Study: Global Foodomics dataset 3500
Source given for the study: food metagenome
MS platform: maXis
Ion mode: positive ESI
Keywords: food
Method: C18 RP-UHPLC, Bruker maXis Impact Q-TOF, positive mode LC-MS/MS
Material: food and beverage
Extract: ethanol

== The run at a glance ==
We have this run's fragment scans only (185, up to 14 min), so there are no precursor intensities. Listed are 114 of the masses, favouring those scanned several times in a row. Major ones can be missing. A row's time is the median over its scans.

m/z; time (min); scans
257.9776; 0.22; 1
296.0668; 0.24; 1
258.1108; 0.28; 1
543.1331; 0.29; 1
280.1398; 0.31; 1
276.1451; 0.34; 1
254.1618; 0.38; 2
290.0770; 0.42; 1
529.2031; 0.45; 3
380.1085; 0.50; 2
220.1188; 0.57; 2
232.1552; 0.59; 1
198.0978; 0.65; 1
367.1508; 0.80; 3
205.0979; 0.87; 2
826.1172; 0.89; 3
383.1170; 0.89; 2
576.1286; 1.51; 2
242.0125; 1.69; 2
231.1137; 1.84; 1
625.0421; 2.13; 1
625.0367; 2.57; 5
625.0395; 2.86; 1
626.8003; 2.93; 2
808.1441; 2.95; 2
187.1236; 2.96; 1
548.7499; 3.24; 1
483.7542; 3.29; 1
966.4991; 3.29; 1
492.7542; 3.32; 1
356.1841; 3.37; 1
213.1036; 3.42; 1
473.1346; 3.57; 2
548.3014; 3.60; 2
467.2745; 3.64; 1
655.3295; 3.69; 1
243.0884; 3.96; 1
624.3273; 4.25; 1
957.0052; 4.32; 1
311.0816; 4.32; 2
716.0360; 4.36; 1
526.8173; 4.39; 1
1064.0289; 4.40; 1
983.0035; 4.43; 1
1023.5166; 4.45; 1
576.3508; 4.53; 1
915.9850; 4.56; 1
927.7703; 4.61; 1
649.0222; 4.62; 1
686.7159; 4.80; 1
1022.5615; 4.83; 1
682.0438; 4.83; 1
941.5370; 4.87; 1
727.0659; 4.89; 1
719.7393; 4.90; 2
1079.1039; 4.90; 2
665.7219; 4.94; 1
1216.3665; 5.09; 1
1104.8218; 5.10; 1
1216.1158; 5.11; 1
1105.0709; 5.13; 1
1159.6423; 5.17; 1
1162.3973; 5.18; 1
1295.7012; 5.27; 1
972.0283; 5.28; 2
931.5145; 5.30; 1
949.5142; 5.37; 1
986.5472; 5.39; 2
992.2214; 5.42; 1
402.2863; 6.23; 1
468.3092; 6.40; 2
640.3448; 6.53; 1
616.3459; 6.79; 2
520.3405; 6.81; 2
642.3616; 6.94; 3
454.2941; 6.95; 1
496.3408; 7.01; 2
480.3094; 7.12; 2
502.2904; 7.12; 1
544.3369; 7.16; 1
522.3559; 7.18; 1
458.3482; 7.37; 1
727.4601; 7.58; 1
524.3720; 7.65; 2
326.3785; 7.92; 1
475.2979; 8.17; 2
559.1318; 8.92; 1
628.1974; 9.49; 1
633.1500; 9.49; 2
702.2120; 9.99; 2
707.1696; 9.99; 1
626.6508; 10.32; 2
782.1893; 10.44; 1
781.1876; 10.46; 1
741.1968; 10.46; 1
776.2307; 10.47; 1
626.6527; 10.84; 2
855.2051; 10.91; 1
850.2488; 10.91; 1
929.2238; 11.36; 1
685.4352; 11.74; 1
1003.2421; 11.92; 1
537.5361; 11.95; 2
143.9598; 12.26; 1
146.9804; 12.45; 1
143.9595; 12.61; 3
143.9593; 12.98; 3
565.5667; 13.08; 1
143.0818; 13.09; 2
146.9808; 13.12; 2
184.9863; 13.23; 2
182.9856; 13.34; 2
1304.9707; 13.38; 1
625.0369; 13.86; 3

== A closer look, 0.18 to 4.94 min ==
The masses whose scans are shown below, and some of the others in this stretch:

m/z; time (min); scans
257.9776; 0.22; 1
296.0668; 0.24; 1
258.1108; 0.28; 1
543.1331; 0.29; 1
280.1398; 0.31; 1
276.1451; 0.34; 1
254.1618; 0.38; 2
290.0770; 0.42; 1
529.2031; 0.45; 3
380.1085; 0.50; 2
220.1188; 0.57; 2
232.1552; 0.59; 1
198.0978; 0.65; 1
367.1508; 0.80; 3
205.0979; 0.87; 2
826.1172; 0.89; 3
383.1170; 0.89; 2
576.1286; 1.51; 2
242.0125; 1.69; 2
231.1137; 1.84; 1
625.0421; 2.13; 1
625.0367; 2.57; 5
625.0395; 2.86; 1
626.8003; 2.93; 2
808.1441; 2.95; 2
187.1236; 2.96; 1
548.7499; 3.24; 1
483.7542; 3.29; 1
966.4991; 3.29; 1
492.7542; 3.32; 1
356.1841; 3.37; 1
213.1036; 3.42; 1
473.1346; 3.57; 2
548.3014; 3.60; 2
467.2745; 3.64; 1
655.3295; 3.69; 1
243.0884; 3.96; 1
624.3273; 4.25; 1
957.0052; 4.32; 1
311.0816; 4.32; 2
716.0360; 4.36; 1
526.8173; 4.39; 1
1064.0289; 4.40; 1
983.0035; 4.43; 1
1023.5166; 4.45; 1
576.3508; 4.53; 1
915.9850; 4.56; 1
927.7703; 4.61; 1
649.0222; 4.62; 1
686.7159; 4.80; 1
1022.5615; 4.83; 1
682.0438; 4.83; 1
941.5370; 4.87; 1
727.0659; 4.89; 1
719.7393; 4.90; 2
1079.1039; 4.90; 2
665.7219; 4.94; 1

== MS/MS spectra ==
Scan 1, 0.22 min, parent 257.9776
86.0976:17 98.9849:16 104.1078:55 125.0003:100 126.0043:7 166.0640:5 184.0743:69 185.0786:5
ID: No annotation.

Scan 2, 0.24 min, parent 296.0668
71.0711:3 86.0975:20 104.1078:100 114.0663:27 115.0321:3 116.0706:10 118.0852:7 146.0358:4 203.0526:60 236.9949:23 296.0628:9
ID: [M+K]+ of C8H20NO6P, probably Glycero-3-phosphocholine, C[N+](C)(C)CCOP(=O)([O-])OCC(O)CO. (p = 0.85).
Assigned peaks: 86.0975: C5H12N+ | 104.1078: C5H14NO+ choline | 116.0706: C5H10NO2+
Structure candidates for C8H20NO6P [M+K]+, most likely first: Glycero-3-phosphocholine, C[N+](C)(C)CCOP(=O)([O-])OCC(O)CO 0.85 | not listed 0.15

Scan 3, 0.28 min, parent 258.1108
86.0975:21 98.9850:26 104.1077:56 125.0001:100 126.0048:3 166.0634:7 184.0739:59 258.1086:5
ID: Elutes with scan 2, and the two masses fit one molecule, C8H20NO6P, as [M+K]+ there and [M+H]+ here. Putatively Glycero-3-phosphocholine (C8H20NO6P, [M+H]+): C[N+](C)(C)CCOP(=O)([O-])OCC(O)CO Alternative with the same formula: LPE O-3:0 (CCCOCC(O)COP(=O)(O)OCCN).
Assigned peaks: 86.0975: C5H12N+ | 98.9850: H4O4P+ | 104.1077: C5H14NO+ | 125.0001: C2H6O4P+ | 166.0634: C5H13NO3P+ (C3H8O3 lost) | 184.0739: C5H15NO4P+ (C3H6O2 lost) | 258.1086: precursor

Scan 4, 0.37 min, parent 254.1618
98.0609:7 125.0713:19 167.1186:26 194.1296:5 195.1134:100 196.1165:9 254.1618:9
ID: [M+H]+ of C11H19N5O2; a weak lead is Verpacamide A, NC(N)=NCCCC1NC(=O)C2CCCN2C1=O or something close to it. (p = 0.68).
Assigned peaks: 98.0609: C5H8NO+ | 125.0713: C6H9N2O+ | 167.1186: C9H15N2O+ (C2H5N3O lost) | 194.1296: C10H16N3O+ (CH4N2O lost) | 195.1134: C10H15N2O2+ (CH5N3 lost) | 254.1618: precursor

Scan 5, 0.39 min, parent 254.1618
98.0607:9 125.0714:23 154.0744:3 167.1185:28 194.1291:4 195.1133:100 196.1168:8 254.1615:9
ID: [M+H]+ of C11H19N5O2; a weak lead is Verpacamide A, NC(N)=NCCCC1NC(=O)C2CCCN2C1=O or something close to it. (p = 0.68). Class: Carboxylic acids and derivatives.
Assigned peaks: 98.0607: C5H8NO+ | 125.0714: C6H9N2O+ | 167.1185: C9H15N2O+ (C2H5N3O lost) | 195.1133: C10H15N2O2+ (CH5N3 lost) | 254.1615: precursor

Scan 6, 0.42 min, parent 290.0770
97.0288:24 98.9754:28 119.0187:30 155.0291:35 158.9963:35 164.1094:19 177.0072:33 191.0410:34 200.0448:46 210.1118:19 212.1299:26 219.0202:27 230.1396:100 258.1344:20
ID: Precursor loses HPO3 to 210.1118. Small ions: 97.0288 C5H5O2+.

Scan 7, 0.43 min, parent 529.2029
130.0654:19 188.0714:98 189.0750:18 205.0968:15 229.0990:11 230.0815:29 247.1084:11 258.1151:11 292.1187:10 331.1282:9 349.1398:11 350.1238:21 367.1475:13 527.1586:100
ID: Likely formula C23H32N2O12 ([M+H]+, ion C23H33N2O12+). (p = 0.98).
Assigned peaks: 130.0654: C9H8N+ | 188.0714: C11H10NO2+ | 205.0968: C11H13N2O2+ | 229.0990: C13H13N2O2+ | 230.0815: C13H12NO3+ | 247.1084: C13H15N2O3+ | 258.1151: C18H14N2+• | 292.1187: C15H18NO5+ | 349.1398: C17H21N2O6+ | 350.1238: C17H20NO7+

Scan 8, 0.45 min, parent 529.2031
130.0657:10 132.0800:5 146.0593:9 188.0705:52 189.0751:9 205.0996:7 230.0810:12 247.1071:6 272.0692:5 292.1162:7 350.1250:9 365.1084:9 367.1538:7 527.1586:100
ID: Likely formula C23H32N2O12 ([M+H]+, ion C23H33N2O12+). Some main peaks are unassigned, so the spectrum may be mixed.

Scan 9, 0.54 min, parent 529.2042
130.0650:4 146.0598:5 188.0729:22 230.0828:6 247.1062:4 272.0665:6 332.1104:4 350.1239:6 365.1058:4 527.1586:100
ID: Ion formula C23H33N2O12+; adduct and structure open. This scan alone may not settle the call. Some main peaks are unassigned, so the spectrum may be mixed.

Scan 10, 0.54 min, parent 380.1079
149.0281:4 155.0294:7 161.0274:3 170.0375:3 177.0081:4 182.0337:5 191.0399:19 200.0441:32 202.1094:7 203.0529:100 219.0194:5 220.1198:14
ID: Precursor loses C6H12O6 to 200.0441.

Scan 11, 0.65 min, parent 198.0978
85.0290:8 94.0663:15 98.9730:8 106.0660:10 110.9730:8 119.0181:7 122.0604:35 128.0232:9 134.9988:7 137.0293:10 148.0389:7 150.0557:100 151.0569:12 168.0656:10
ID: Small ions: 94.0663 C6H8N+.

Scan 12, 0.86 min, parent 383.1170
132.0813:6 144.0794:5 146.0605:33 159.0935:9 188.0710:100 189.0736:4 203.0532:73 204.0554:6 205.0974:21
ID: Tentative composition C12H24NaO12+. Another ion of the same compound would help confirm this. Some main peaks are unassigned, so the spectrum may be mixed.

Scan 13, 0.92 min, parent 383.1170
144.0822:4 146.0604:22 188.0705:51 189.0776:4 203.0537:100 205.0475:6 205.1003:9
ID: Tentative composition C12H24NaO12+. Another ion of the same compound would help confirm this. (p = 0.56).
Assigned peaks: 203.0537: C6H12NaO6+

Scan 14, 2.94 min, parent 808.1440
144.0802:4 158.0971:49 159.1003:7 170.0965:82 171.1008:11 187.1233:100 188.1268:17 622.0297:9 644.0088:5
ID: Small ions: 170.0965 C12H12N+, 158.0971 C11H12N+.

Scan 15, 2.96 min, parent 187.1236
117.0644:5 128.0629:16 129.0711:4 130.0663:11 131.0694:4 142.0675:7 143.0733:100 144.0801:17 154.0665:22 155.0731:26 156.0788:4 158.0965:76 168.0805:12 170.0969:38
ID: [M+H]+ of C12H14N2; best candidate, uncertain: Tetrahydroharman, CC1NCCc2c1[nH]c1ccccc21. (p = 0.62).
Assigned peaks: 128.0629: C10H8+• | 130.0663: C9H8N+ (C3H7N lost) | 143.0733: C10H9N+• | 155.0731: C11H9N+• | 158.0965: C11H12N+ (CH3N lost) | 170.0969: C12H12N+ (NH3 lost)
Structure candidates for C12H14N2 [M+H]+, most likely first: Tetrahydroharman, CC1NCCc2c1[nH]c1ccccc21 0.62 | 1-methyl-2,3,4,5-tetrahydro-1H-pyrido[4,3-b]indole, CC1NCCc2[nH]c3ccccc3c21 0.06 | not listed 0.32

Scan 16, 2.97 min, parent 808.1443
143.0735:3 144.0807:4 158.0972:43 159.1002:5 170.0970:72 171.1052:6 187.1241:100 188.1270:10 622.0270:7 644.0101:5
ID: Small ions: 170.0970 C12H12N+, 158.0972 C11H12N+.

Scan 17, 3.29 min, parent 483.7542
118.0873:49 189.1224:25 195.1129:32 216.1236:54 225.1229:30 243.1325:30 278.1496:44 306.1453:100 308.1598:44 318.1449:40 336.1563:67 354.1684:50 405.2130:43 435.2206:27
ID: Small ions: 118.0873 C5H12NO2+.

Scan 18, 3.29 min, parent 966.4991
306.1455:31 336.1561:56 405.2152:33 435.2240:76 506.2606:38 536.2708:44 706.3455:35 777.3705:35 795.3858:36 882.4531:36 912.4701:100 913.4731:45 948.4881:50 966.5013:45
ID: Precursor loses H2O to 948.4881, 3 H2O to 912.4701.

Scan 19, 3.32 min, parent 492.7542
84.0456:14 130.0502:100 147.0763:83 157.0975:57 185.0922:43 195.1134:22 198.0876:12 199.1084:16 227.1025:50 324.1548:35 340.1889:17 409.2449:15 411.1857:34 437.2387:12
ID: Small ions: 147.0763 C5H11N2O3+, 130.0502 C5H8NO3+, 84.0456 C4H6NO+.

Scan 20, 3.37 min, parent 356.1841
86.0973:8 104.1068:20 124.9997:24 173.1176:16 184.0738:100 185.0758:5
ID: Probably LPC 6:0, C14H30NO7P, as [M+H]+. (p = 0.75).
Assigned peaks: 86.0973: C5H12N+ | 104.1068: C5H14NO+ | 124.9997: C2H6O4P+ | 173.1176: C9H17O3+ | 184.0738: C5H15NO4P+

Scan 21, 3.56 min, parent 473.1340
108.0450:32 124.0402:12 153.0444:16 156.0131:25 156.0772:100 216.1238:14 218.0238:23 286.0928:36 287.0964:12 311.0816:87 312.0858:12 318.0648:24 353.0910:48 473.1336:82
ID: Likely formula C18H24N4O9S ([M+H]+, ion C18H25N4O9S+). This scan alone may not settle the call. (p = 0.91).
Assigned peaks: 108.0450: C6H6NO+ | 124.0402: C6H6NO2+ | 156.0772: C6H10N3O2+ | 216.1238: C10H18NO4+ | 286.0928: C12H16NO7+ | 311.0816: C12H15N4O4S+ | 318.0648: C12H16NO7S+ | 473.1336: precursor
Structure candidates for C18H24N4O9S [M+H]+, most likely first: COc1cc(NS(=O)(=O)c2ccc(NC3OC(CO)C(O)C(O)C3O)cc2)nc(OC)n1 (in silico) 0.14 | not listed 0.86

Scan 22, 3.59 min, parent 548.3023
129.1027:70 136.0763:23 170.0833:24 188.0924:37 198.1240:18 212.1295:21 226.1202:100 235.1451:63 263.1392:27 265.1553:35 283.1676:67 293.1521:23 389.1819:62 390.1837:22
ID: Small ions: 136.0763 C8H10NO+. Often a marker: 136.0763 (tyrosine immonium); isomers are possible.

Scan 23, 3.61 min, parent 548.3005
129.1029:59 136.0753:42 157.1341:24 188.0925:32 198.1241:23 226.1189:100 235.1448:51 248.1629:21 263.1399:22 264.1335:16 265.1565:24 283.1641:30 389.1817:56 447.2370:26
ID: Small ions: 129.1029 C6H13N2O+.

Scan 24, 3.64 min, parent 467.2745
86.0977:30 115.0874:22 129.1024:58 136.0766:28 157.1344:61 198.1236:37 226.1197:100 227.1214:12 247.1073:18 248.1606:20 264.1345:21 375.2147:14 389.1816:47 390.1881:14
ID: Small ions: 157.1344 C8H17N2O+, 136.0766 C8H10NO+, 115.0874 C5H11N2O+. Often a marker: 136.0766 (tyrosine immonium); isomers are possible.

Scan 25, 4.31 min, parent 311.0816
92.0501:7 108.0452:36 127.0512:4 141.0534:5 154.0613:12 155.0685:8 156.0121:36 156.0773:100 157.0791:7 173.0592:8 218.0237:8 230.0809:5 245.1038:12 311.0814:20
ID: [M+H]+ of C12H14N4O4S, probably Sulfadimethoxine, COc1cc(NS(=O)(=O)c2ccc(N)cc2)nc(OC)n1. (p = 0.79).
Assigned peaks: 92.0501: C6H6N+ (piece *c1ccc(N)cc1) | 108.0452: C6H6NO+ | 127.0512: C5H7N2O2+ | 154.0613: C6H8N3O2+ (piece *Nc1cc(OC)nc(OC)n1) | 156.0121: C6H6NO2S+ (piece *S(=O)(=O)c1ccc(N)cc1) | 156.0773: C6H10N3O2+ (piece *Nc1cc(OC)nc(OC)n1) | 218.0237: C6H8N3O4S+ (piece *S(=O)(=O)Nc1cc(OC)nc(OC)n1) | 245.1038: C12H13N4O2+ (H2O2S lost) | 311.0814: precursor
Structure candidates for C12H14N4O4S [M+H]+, most likely first: Sulfadimethoxine, COc1cc(NS(=O)(=O)c2ccc(N)cc2)nc(OC)n1 0.79 | sulphamoprine, COc1cc(OC)nc(NS(=O)(=O)c2ccc(N)cc2)n1 0.09 | Sulfadoxine, COc1ncnc(NS(=O)(=O)c2ccc(N)cc2)c1OC 0.05 | not listed 0.07

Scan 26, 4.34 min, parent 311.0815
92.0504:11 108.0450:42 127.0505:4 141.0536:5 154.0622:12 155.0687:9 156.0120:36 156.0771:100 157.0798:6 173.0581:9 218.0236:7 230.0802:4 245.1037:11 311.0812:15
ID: [M+H]+ of C12H14N4O4S, probably Sulfadimethoxine, COc1cc(NS(=O)(=O)c2ccc(N)cc2)nc(OC)n1. (p = 0.79). Class: Benzene and substituted derivatives.
Assigned peaks: 92.0504: C6H6N+ (piece *c1ccc(N)cc1) | 108.0450: C6H6NO+ | 154.0622: C6H8N3O2+ (piece *Nc1cc(OC)nc(OC)n1) | 156.0120: C6H6NO2S+ (piece *S(=O)(=O)c1ccc(N)cc1) | 156.0771: C6H10N3O2+ (piece *Nc1cc(OC)nc(OC)n1) | 218.0236: C6H8N3O4S+ (piece *S(=O)(=O)Nc1cc(OC)nc(OC)n1) | 245.1037: C12H13N4O2+ (H2O2S lost) | 311.0812: precursor
Structure candidates for C12H14N4O4S [M+H]+, most likely first: Sulfadimethoxine, COc1cc(NS(=O)(=O)c2ccc(N)cc2)nc(OC)n1 0.79 | sulphamoprine, COc1cc(OC)nc(NS(=O)(=O)c2ccc(N)cc2)n1 0.09 | Sulfadoxine, COc1ncnc(NS(=O)(=O)c2ccc(N)cc2)c1OC 0.05 | not listed 0.07

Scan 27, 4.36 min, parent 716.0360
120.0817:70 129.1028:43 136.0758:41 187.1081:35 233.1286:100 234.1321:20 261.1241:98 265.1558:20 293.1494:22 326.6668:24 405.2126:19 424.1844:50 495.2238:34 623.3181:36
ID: Small ions: 129.1028 C6H13N2O+, 120.0817 C8H10N+. Often a marker: 120.0817 (phenylalanine immonium); isomers are possible.

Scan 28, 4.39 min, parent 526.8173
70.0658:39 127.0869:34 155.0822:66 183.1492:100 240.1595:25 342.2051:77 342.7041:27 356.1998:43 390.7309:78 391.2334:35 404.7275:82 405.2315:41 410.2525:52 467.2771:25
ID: Small ions: 155.0822 C7H11N2O2+, 70.0658 C4H8N+. Often a marker: 70.0658 (proline immonium); isomers are possible.

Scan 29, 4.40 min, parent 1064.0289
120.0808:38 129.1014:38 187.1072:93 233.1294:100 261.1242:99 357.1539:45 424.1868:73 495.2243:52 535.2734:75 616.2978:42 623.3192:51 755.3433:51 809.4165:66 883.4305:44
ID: Small ions: 120.0808 C8H10N+. Often a marker: 120.0808 (phenylalanine immonium); isomers are possible.

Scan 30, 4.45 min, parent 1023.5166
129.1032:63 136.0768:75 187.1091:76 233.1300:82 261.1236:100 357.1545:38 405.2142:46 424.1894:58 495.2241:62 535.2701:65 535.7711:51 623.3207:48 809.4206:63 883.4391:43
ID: Small ions: 136.0768 C8H10NO+, 129.1032 C6H13N2O+. Often a marker: 136.0768 (tyrosine immonium); isomers are possible.

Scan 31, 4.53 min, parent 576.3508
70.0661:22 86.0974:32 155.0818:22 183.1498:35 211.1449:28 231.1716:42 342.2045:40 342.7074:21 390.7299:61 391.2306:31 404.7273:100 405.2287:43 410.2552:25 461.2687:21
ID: Tentative composition C28H46N7O6+. This spectrum alone may not be enough to confirm it. (p = 0.59).
Assigned peaks: 70.0661: C4H8N+ | 86.0974: C5H12N+ | 155.0818: C7H11N2O2+ | 183.1498: C10H19N2O+ | 211.1449: C11H19N2O2+ | 231.1716: C11H23N2O3+ | 391.2306: C15H31N6O6+ | 405.2287: C23H33O6+

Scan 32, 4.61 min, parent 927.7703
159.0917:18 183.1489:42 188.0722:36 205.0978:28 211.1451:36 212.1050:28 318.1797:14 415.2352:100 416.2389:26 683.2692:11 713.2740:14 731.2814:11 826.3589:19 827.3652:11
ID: Small ions: 159.0917 C10H11N2+. Often a marker: 159.0917 (tryptophan immonium); isomers are possible.

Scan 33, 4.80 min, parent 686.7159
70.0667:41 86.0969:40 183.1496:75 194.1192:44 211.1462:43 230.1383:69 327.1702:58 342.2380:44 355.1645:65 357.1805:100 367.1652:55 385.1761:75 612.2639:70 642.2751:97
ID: Small ions: 86.0969 C5H12N+. Often a marker: 86.0969 (leucine or isoleucine immonium); isomers are possible.

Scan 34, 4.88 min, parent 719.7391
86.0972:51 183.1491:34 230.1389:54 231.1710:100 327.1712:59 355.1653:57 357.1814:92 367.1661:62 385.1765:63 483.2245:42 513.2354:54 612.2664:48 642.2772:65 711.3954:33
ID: Small ions: 86.0972 C5H12N+. Often a marker: 86.0972 (leucine or isoleucine immonium); isomers are possible.

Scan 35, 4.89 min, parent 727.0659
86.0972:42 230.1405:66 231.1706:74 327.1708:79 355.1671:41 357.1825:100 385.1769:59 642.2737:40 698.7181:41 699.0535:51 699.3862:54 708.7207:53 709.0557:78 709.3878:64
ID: Precursor loses H2O to 709.0557. Small ions: 86.0972 C5H12N+. Often a marker: 86.0972 (leucine or isoleucine immonium); isomers are possible.

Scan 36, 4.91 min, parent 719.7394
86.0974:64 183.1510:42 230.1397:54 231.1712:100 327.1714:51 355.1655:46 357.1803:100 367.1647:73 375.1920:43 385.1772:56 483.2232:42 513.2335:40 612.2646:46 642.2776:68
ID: Small ions: 86.0974 C5H12N+. Often a marker: 86.0974 (leucine or isoleucine immonium); isomers are possible.

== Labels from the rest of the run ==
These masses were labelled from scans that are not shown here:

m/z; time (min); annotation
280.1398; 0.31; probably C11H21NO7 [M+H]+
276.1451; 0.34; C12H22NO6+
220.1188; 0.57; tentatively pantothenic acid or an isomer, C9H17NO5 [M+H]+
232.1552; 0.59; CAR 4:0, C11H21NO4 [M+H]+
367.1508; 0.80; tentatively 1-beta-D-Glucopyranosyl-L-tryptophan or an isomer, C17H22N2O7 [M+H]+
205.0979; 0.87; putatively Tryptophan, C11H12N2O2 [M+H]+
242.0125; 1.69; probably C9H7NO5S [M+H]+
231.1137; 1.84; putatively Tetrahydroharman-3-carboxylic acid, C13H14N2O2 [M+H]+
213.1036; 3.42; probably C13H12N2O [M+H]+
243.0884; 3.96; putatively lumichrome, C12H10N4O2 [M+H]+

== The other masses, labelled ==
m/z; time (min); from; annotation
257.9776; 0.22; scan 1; unlabelled
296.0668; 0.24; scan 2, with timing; probably [M+K]+ of the molecule that gives 258.1108 (putatively Glycero-3-phosphocholine or an isomer)
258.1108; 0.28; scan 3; putatively Glycero-3-phosphocholine or an isomer, C8H20NO6P [M+H]+
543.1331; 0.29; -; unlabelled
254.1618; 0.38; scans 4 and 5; tentatively Verpacamide A or an isomer, C11H19N5O2 [M+H]+
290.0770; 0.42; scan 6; unlabelled
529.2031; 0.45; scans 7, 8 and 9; probably C23H32N2O12 [M+H]+
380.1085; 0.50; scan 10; unlabelled
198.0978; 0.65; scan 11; unlabelled
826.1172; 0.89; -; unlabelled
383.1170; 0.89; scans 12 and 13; tentatively C12H24NaO12+ (the spectrum may be mixed)
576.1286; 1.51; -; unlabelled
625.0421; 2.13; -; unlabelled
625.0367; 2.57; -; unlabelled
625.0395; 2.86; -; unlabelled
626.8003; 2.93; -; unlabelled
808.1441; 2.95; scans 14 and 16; unlabelled
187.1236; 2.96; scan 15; tentatively Tetrahydroharman, C12H14N2 [M+H]+
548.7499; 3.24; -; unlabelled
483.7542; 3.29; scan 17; unlabelled
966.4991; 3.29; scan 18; unlabelled
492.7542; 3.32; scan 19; unlabelled
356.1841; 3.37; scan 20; likely LPC 6:0, C14H30NO7P [M+H]+
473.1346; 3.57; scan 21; probably C18H24N4O9S [M+H]+
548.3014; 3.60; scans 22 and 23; unlabelled
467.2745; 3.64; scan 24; unlabelled
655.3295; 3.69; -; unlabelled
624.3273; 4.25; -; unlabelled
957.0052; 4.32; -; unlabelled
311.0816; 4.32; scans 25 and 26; likely Sulfadimethoxine, C12H14N4O4S [M+H]+, often an added standard
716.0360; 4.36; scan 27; unlabelled
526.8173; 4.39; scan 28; unlabelled
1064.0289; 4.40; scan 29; unlabelled
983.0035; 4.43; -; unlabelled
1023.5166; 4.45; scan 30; unlabelled
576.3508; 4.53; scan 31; tentatively C28H46N7O6+
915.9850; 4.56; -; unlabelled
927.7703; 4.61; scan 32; unlabelled
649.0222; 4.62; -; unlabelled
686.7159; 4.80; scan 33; unlabelled
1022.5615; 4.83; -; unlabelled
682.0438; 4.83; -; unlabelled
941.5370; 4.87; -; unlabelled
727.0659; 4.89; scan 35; unlabelled
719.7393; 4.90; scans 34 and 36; unlabelled
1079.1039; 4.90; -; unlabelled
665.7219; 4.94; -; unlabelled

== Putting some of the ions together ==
- At 0.28 min, 2 masses probably come from one molecule, putatively Glycero-3-phosphocholine or an isomer (C8H20NO6P): 258.1108 [M+H]+ and 296.0668 [M+K]+.